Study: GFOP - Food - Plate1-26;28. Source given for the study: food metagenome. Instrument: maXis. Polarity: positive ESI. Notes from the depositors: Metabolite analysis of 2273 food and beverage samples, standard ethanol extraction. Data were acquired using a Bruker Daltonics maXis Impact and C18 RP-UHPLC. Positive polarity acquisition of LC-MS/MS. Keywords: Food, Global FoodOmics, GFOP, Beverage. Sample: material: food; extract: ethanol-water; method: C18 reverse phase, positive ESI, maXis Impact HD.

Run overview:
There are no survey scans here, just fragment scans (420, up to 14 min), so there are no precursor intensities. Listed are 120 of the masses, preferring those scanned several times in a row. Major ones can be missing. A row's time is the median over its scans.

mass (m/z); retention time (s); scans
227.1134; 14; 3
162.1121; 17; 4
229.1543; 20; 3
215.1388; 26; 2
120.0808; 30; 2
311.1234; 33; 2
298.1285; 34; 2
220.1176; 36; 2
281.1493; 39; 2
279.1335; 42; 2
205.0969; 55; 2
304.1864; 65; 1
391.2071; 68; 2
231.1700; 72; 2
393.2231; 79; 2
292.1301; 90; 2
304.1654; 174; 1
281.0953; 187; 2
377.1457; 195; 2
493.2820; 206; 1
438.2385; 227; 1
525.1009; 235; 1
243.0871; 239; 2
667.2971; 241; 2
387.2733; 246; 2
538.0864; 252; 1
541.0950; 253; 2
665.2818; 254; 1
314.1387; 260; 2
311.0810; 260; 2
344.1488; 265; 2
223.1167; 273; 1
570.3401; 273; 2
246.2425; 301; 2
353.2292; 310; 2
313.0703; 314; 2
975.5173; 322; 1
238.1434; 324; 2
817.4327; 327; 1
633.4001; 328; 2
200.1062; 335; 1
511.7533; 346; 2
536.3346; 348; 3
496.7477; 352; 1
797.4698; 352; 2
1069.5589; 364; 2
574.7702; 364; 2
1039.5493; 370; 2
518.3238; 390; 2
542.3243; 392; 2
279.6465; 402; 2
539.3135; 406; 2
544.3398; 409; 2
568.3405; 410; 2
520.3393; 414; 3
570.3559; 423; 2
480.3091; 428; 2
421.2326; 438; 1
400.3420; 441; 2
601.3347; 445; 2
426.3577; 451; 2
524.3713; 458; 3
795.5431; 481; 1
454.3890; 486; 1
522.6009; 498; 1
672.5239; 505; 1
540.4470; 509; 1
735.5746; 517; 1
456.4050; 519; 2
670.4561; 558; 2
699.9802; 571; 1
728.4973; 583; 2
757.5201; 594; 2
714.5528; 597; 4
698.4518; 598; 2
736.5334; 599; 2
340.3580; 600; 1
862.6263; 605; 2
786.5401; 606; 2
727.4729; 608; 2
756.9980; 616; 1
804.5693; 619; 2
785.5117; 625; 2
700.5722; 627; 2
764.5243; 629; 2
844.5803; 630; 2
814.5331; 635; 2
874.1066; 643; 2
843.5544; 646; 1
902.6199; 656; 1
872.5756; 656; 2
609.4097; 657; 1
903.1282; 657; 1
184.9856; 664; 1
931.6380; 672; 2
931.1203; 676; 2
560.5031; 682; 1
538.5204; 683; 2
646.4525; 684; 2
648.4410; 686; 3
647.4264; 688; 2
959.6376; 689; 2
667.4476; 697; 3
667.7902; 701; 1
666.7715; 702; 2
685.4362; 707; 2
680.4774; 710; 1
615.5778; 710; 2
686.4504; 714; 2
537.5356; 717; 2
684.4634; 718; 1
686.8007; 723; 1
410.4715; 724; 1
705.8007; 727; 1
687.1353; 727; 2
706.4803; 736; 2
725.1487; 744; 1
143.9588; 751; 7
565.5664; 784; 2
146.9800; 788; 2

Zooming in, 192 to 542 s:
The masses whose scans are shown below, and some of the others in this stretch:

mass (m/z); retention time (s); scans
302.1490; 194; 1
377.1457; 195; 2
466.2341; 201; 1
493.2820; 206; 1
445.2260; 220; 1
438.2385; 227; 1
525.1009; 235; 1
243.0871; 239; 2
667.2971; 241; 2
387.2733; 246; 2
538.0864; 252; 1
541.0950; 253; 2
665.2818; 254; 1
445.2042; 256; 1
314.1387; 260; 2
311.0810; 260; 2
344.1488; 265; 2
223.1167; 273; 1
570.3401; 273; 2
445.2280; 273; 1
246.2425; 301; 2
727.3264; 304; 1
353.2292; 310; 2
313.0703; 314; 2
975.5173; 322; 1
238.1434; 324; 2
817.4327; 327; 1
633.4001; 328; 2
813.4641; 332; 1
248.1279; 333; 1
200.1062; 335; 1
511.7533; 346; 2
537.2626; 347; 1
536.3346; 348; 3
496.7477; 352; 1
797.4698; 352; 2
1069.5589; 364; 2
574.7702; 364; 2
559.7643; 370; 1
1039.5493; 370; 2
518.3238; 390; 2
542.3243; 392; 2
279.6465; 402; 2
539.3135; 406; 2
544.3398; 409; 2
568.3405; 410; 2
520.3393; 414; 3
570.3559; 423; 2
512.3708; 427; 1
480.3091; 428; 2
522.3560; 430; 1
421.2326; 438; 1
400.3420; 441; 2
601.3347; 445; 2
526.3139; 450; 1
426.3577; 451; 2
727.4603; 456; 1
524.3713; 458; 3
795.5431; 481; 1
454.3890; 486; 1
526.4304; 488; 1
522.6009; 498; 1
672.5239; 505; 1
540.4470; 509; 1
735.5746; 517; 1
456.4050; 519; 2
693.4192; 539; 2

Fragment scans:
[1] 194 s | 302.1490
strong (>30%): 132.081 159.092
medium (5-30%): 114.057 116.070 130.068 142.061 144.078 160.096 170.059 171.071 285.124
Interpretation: Likely trp-pro, NC(Cc1c[nH]c2ccccc12)C(=O)N1CCCC1C(=O)O or a close isomer (C16H19N3O3, [M+H]+). Class: Carboxylic acids and derivatives.
Assigned peaks:
  116.070 C5H10NO2+
  132.081 C9H10N+
  142.061 C5H8N3O2+
  159.092 C10H11N2+
  285.124 C16H17N2O3+

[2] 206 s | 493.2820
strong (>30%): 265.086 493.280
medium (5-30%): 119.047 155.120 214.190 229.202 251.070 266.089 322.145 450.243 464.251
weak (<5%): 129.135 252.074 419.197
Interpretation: Ion C28H37N4O4+, likely [M+H]+ of C28H36N4O4; structure open.
Assigned peaks:
  119.047 C6H5N3+•
  214.190 C11H24N3O+
  229.202 C11H25N4O+
  251.070 C16H11O3+
  265.086 C17H13O3+
  322.145 C20H20NO3+
  419.197 C25H27N2O4+
  493.280 precursor
Chance of each structure for C28H36N4O4 [M+H]+:
  0.27 O=C1C2c3cc(ccc3OC2c2ccc(O)cc2)C2CC(O)=NCCCN1CCCCNCCCN2
  0.15 O=C1CC2NCCCNCCCCN(CCCN1)C(=O)C=Cc1ccc(O)c(c1)Oc1ccc2cc1
  0.14 O=C1CC2NCCCNCCCCN(CCCN1)C(=O)C1c3c(cccc32)OC1c1ccc(O)cc1
  0.44 other

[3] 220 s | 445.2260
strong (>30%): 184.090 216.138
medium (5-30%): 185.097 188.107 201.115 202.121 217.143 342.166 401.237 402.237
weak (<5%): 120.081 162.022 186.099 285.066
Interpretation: Tentative formulas, best first: C23H33N4O3S+, score 0.10. Precursor loses CO2 to 401.237.

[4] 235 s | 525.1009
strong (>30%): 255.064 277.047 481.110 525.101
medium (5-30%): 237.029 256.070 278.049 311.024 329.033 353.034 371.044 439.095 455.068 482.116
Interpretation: Likely Malonyldaidzin, O=C(O)CC(=O)OCC1OC(Oc2ccc3c(=O)c(-c4ccc(O)cc4)coc3c2)C(O)C(O)C1O or a close isomer (C24H22O12, [M+Na]+).
Assigned peaks:
  255.064 C15H11O4+
  277.047 C15H10NaO4+
  311.024 C9H11O12+
  481.110 C23H22NaO10+
  525.101 precursor
Chance of each structure for C24H22O12 [M+Na]+:
  0.43 Malonyldaidzin, O=C(O)CC(=O)OCC1OC(Oc2ccc3c(=O)c(-c4ccc(O)cc4)coc3c2)C(O)C(O)C1O
  0.07 O=C(O)CC(=O)OCC1OC(Oc2cc(O)c3c(=O)c(-c4ccccc4)coc3c2)C(O)C(O)C1O
  0.50 other

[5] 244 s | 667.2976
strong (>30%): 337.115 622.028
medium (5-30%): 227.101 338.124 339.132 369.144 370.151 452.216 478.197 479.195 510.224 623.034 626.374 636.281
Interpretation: Ion C34H43N4O10+, likely [M+H]+ of C34H42N4O10; structure open. Class: Tetrapyrroles and derivatives.
Assigned peaks:
  337.115 C14H17N4O6+
  338.124 C16H20NO7+
  369.144 C20H21N2O5+
  370.151 C17H24NO8+
  452.216 C25H30N3O5+
  478.197 C26H28N3O6+
  510.224 C27H32N3O7+
Chance of each structure for C34H42N4O10 [M+H]+:
  0.16 COC(=O)C1C(=O)c2c([nH]c(CC3NC(=O)C(C)=C3CCO)c2C)C1c1[nH]c(CC2NC(=O)C(C(O)CO)=C2C)c(C)c1CCC(=O)O (in silico)
  0.84 other

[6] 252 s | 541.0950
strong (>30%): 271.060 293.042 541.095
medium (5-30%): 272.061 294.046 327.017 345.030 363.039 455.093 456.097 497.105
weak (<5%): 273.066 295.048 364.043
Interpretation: Likely Malonylgenistin, O=C(O)CC(=O)OCC1OC(Oc2cc(O)c3c(=O)c(-c4ccc(O)cc4)coc3c2)C(O)C(O)C1O or a close isomer (C24H22O13, [M+Na]+).
Assigned peaks:
  271.060 C15H11O5+
  293.042 C15H10NaO5+
  455.093 C21H20NaO10+
  497.105 C23H22NaO11+
  541.095 precursor
Chance of each structure for C24H22O13 [M+Na]+:
  0.23 Malonylgenistin, O=C(O)CC(=O)OCC1OC(Oc2cc(O)c3c(=O)c(-c4ccc(O)cc4)coc3c2)C(O)C(O)C1O
  0.16 O=C(O)CC(=O)OCC1OC(Oc2cc(O)c3c(=O)cc(-c4ccc(O)cc4)oc3c2)C(O)C(O)C1O
  0.61 other

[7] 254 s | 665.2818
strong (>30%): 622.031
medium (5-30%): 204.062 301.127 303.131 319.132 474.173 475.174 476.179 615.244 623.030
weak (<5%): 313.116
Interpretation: Ion formula probably C34H41N4O10+. Much of the strong signal is not assigned to this ion.

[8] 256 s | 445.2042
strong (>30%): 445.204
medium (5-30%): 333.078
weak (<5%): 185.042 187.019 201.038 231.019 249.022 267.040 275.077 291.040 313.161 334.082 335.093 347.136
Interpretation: [M+Na]+ of C19H34O10; a weak lead is 1-Octen-3-yl primeveroside, C=CC(CCCCC)OC1OC(COC2OCC(O)C(O)C2O)C(O)C(O)C1O or something close to it. Class: Fatty Acyls.
Assigned peaks:
  185.042 C6H10NaO5+
  201.038 C8H9O6+
  249.022 C6H10NaO9+
  275.077 C11H15O8+
  313.161 C14H26NaO6+
  333.078 C11H18NaO10+
  335.093 C11H20NaO10+
  445.204 precursor
Chance of each structure for C19H34O10 [M+Na]+:
  0.33 1-Octen-3-yl primeveroside, C=CC(CCCCC)OC1OC(COC2OCC(O)C(O)C2O)C(O)C(O)C1O
  0.67 other

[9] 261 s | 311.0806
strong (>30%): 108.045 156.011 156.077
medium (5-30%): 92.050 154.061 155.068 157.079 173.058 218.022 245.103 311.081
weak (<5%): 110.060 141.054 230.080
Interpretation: [M+H]+ of C12H14N4O4S, probably Sulfadimethoxine, COc1cc(NS(=O)(=O)c2ccc(N)cc2)nc(OC)n1. Class: Benzene and substituted derivatives.
Assigned peaks:
  92.050 C6H6N+
  108.045 C6H6NO+
  154.061 C6H8N3O2+
  156.011 C6H6NO2S+
  156.077 C6H10N3O2+
  218.022 C6H8N3O4S+
  245.103 C12H13N4O2+
  311.081 precursor
Chance of each structure for C12H14N4O4S [M+H]+:
  0.79 Sulfadimethoxine, COc1cc(NS(=O)(=O)c2ccc(N)cc2)nc(OC)n1
  0.09 sulphamoprine, COc1cc(OC)nc(NS(=O)(=O)c2ccc(N)cc2)n1
  0.05 Sulfadoxine, COc1ncnc(NS(=O)(=O)c2ccc(N)cc2)c1OC
  0.07 other

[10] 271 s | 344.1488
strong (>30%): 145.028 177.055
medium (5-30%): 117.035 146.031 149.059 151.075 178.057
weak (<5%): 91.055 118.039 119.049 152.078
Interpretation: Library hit: n-feruloyl-3-methoxytyramine; C19H21NO5; [M+H]+; COc1cc(C=CC(O)=NCCc2ccc(O)c(OC)c2)ccc1O. Compound class: Phenylpropanoids and polyketides / Cinnamic acids and derivatives.
Assigned peaks:
  119.049 C8H7O+
  145.028 C9H5O2+
  149.059 C9H9O2+
  151.075 C9H11O2+
  177.055 C10H9O3+

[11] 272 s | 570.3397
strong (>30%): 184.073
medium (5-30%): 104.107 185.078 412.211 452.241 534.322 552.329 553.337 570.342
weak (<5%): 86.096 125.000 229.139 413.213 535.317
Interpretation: A weak lead: LPC 18:1;O3, C26H52NO10P, [M+H]+.
Assigned peaks:
  104.107 C5H14NO+
  184.073 C5H15NO4P+
  412.211 C17H35NO8P+
  452.241 C20H39NO8P+
  534.322 C26H49NO8P+
  552.329 C26H51NO9P+
  570.342 precursor

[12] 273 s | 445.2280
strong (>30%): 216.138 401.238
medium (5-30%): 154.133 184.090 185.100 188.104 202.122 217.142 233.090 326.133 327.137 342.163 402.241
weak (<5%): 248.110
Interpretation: Precursor loses CO2 to 401.238. Small ions: 154.133 C8H16N3+.

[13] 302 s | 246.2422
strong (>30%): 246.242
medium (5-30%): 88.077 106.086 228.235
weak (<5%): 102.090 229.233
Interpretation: The ion is C14H32NO2+. This scan alone may not settle the call.

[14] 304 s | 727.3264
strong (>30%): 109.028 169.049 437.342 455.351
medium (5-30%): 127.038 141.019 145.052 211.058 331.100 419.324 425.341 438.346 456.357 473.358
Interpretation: Small ions: 141.019 C6H5O4+, 109.028 C6H5O2+.

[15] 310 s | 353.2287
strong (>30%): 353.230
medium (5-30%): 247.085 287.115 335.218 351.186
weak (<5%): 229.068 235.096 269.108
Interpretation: Ion formula probably C18H34NaO5+. This scan alone may not settle the call.

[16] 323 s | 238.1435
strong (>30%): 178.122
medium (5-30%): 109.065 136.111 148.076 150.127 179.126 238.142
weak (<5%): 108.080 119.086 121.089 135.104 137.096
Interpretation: Ion C13H20NO3+, likely [M+H]+ of C13H19NO3; structure open.
Assigned peaks:
  109.065 C7H9O+
  119.086 C9H11+
  136.111 C9H14N+
  137.096 C9H13O+
  148.076 C9H10NO+
  150.127 C10H16N+
  178.122 C11H16NO+
  238.142 precursor

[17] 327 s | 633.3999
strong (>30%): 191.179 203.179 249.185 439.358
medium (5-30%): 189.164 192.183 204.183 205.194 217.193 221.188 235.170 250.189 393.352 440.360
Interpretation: Likely Calenduloside E, CC1(C)CCC2(C(=O)O)CCC3(C)C(=CCC4C5(C)CCC(OC6OC(C(=O)O)C(O)C(O)C6O)C(C)(C)C5CCC43C)C2C1 or a close isomer (C36H56O9, [M+H]+). Class: Prenol lipids.
Assigned peaks:
  189.164 C14H21+
  191.179 C14H23+
  203.179 C15H23+
  205.194 C15H25+
  235.170 C15H23O2+
  249.185 C16H25O2+
  393.352 C29H45+
  439.358 C30H47O2+

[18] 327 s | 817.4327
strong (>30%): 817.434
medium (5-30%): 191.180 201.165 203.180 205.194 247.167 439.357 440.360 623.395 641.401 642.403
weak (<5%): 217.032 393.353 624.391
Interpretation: Likely Wedelin, CC1(C)CCC2(C(=O)OC3OC(CO)C(O)C(O)C3O)CCC3(C)C(=CCC4C5(C)CCC(OC6OC(C(=O)O)C(O)C(O)C6O)C(C)(C)C5CCC43C)C2C1 or a close isomer (C42H66O14, [M+Na]+). Class: Prenol lipids.
Assigned peaks:
  191.180 C14H23+
  201.165 C15H21+
  203.180 C15H23+
  205.194 C15H25+
  217.032 C6H10NaO7+
  247.167 C14H24NaO2+
  393.353 C29H45+
  440.360 C28H49NaO2+•
  641.401 C36H58NaO8+
  817.434 precursor
Chance of each structure for C42H66O14 [M+Na]+:
  0.20 Wedelin, CC1(C)CCC2(C(=O)OC3OC(CO)C(O)C(O)C3O)CCC3(C)C(=CCC4C5(C)CCC(OC6OC(C(=O)O)C(O)C(O)C6O)C(C)(C)C5CCC43C)C2C1
  0.07 CC1CCC2(C(=O)OC3OC(CO)C(O)C(O)C3O)CCC3(C)C(=CCC4C5(C)CCC(OC6OC(C(=O)O)C(O)C(O)C6O)C(C)(C)C5CCC43C)C2C1C
  0.03 CC1(C(=O)OC2OC(CO)C(O)C(O)C2O)CCC2(C)CCC3(C)C(=CCC4C5(C)CCC(OC6OC(C(=O)O)C(O)C(O)C6O)C(C)(C)C5CCC43C)C2C1
  0.70 other

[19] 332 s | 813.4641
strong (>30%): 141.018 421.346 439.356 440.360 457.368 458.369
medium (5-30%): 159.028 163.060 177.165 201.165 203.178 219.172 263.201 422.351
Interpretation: [M+H]+ of C42H68O15; a weak lead is Kudzusaponin SA1, CC1(C)CC2C3=CCC4C5(C)CCC(OC6OC(C(=O)O)C(O)C(O)C6OC6OC(CO)C(O)C(O)C6O)C(C)(CO)C5CCC4(C)C3(C)CCC2(C)C(O)C1O or something close to it.
Assigned peaks:
  141.018 C6H5O4+
  159.028 C6H7O5+
  163.060 C6H11O5+
  201.165 C15H21+
  263.201 C17H27O2+
  421.346 C30H45O+
  439.356 C30H47O2+
  457.368 C30H49O3+
Chance of each structure for C42H68O15 [M+H]+:
  0.35 Kudzusaponin SA1, CC1(C)CC2C3=CCC4C5(C)CCC(OC6OC(C(=O)O)C(O)C(O)C6OC6OC(CO)C(O)C(O)C6O)C(C)(CO)C5CCC4(C)C3(C)CCC2(C)C(O)C1O
  0.04 CC1(CO)CCC2(CO)C(O)CC3(C)C(=CCC4C5(C)CCC(OC6OC(C(=O)O)C(O)C(OC7OC(CO)C(O)C(O)C7O)C6O)C(C)(C)C5CCC43C)C2C1
  0.04 CC1(CO)CC(O)C2(C)CCC3(C)C(=CCC4C5(C)CCC(OC6OC(C(=O)O)C(O)C(O)C6OC6OC(CO)C(O)C(O)C6O)C(C)(CO)C5CCC43C)C2C1
  0.57 other

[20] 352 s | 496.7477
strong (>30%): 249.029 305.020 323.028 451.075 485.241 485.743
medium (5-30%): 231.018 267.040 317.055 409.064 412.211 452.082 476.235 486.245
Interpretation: Unknown.

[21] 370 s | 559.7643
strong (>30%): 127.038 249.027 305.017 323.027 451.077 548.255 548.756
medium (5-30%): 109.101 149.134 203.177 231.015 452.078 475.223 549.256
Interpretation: Small ions: 109.101 C8H13+.

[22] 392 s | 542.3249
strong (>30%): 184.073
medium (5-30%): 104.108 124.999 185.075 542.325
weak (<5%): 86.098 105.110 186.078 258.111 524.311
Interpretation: Lipid: LPC 20:5 (C28H48NO7P, [M+H]+). The chain is known only by its carbons and double bonds.
Assigned peaks:
  104.108 C5H14NO+
  124.999 C2H6O4P+
  184.073 C5H15NO4P+
  542.325 precursor

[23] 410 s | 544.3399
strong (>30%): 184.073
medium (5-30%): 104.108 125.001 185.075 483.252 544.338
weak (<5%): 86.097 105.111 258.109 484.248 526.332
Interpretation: Fragments are those of a lysophosphatidylcholine. Mass fits LPC 20:4, C28H50NO7P, as [M+H]+.
Assigned peaks:
  104.108 C5H14NO+
  125.001 C2H6O4P+
  184.073 C5H15NO4P+
  258.109 C8H21NO6P+
  544.338 precursor

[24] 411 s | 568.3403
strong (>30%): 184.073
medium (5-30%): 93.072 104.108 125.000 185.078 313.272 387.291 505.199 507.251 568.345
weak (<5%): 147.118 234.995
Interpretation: LPC 22:6, C30H50NO7P, [M+H]+; lysophosphatidylcholine by its class-specific fragments. The chain is known only by its carbons and double bonds.
Assigned peaks:
  104.108 C5H14NO+
  125.000 C2H6O4P+
  184.073 C5H15NO4P+
  568.345 precursor

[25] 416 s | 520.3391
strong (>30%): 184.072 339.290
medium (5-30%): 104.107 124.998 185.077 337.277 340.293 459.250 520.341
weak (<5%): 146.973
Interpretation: Level 3: LPC 18:2 | C26H50NO7P | [M+H]+.
Assigned peaks:
  104.107 C5H14NO+
  184.072 C5H15NO4P+
  339.290 C21H39O3+
  520.341 precursor

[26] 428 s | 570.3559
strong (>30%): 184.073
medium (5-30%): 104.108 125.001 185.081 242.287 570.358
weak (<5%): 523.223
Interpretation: lysophosphatidylcholine; LPC 22:5; C30H52NO7P; [M+H]+.
Assigned peaks:
  104.108 C5H14NO+
  184.073 C5H15NO4P+
  185.081 C9H13O4+
  570.358 precursor

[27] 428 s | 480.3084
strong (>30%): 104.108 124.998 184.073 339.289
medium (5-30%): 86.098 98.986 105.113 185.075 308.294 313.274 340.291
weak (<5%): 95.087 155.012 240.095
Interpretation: The ion is C23H47NO7P+. Class: Glycerophospholipids.
Assigned peaks:
  104.108 C5H14NO+
  184.073 C5H15NO4P+
  308.294 C20H38NO+
  313.274 C19H37O3+
  339.289 C21H39O3+

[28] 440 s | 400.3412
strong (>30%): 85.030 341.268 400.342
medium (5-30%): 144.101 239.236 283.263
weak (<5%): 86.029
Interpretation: Fragments are those of a acylcarnitine. Mass fits CAR 16:0, C23H45NO4, as [M+H]+. The spectrum gives chain length, not branching or attachment site.
Assigned peaks:
  239.236 C16H31O+
  283.263 C18H35O2+
  341.268 C20H37O4+
  400.342 precursor

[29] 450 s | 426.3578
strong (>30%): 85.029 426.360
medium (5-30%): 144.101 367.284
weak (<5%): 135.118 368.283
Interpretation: Lipid: CAR 18:1 (C25H47NO4, [M+H]+).
Assigned peaks:
  85.029 C4H5O2+
  367.284 C22H39O4+
  426.360 precursor

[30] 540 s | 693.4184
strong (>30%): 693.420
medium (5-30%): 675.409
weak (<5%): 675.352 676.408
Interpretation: Ion formula probably C36H62NaO11+.
Assigned peaks:
  675.409 C36H60NaO10+
  693.420 precursor

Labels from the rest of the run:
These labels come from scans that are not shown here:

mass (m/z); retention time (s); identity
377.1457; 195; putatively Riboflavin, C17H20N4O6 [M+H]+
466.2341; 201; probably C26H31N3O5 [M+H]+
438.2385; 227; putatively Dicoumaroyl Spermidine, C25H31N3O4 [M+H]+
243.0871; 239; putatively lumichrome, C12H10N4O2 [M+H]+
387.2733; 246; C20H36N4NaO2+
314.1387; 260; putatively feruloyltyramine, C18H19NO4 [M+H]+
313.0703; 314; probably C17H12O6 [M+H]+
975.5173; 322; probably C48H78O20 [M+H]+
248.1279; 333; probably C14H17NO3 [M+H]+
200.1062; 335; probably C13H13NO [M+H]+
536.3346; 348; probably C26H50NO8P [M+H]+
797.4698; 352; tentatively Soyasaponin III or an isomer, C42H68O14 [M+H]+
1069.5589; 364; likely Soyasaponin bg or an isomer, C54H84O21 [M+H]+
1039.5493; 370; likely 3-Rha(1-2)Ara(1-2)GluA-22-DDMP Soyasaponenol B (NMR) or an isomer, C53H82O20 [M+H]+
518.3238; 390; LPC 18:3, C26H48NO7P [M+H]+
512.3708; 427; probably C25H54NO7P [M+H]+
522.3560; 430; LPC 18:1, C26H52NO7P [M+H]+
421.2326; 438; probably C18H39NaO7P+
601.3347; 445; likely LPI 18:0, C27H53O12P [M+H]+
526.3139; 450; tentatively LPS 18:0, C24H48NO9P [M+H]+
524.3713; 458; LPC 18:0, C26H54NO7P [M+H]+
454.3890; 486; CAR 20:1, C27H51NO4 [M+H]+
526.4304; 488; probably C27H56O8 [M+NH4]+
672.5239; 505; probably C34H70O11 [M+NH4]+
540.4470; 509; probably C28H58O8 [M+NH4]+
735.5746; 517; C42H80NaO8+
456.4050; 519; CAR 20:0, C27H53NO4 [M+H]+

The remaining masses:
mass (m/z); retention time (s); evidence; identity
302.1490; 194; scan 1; likely trp-pro or an isomer, C16H19N3O3 [M+H]+
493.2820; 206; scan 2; probably C28H36N4O4 [M+H]+
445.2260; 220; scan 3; unassigned
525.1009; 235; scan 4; likely Malonyldaidzin or an isomer, C24H22O12 [M+Na]+
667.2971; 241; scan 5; probably C34H42N4O10 [M+H]+
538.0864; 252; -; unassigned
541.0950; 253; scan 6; likely Malonylgenistin or an isomer, C24H22O13 [M+Na]+
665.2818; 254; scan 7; tentatively C34H41N4O10+ (the spectrum may be mixed)
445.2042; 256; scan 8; tentatively 1-Octen-3-yl primeveroside or an isomer, C19H34O10 [M+Na]+
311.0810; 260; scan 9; likely Sulfadimethoxine, C12H14N4O4S [M+H]+, often an added standard
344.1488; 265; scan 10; putatively n-feruloyl-3-methoxytyramine, C19H21NO5 [M+H]+
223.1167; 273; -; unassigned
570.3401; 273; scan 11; tentatively LPC 18:1;O3, C26H52NO10P [M+H]+
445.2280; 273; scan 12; unassigned
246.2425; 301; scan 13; probably C14H32NO2+
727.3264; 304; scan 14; unassigned
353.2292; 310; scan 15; tentatively C18H34NaO5+
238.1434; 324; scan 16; probably C13H19NO3 [M+H]+
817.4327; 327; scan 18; likely Wedelin or an isomer, C42H66O14 [M+Na]+
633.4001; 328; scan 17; likely Calenduloside E or an isomer, C36H56O9 [M+H]+
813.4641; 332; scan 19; tentatively Kudzusaponin SA1 or an isomer, C42H68O15 [M+H]+
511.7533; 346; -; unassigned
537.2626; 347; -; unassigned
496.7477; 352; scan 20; unassigned
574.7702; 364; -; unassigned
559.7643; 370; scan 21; unassigned
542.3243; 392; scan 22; LPC 20:5, C28H48NO7P [M+H]+
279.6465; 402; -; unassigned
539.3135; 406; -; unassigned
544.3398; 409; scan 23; LPC 20:4, C28H50NO7P [M+H]+
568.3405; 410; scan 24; LPC 22:6, C30H50NO7P [M+H]+
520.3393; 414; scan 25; LPC 18:2, C26H50NO7P [M+H]+
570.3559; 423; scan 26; LPC 22:5, C30H52NO7P [M+H]+
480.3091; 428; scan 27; C23H47NO7P+
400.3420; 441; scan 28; CAR 16:0, C23H45NO4 [M+H]+
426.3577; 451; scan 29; CAR 18:1, C25H47NO4 [M+H]+
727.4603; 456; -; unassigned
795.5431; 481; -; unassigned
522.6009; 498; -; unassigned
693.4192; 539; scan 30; tentatively C36H62NaO11+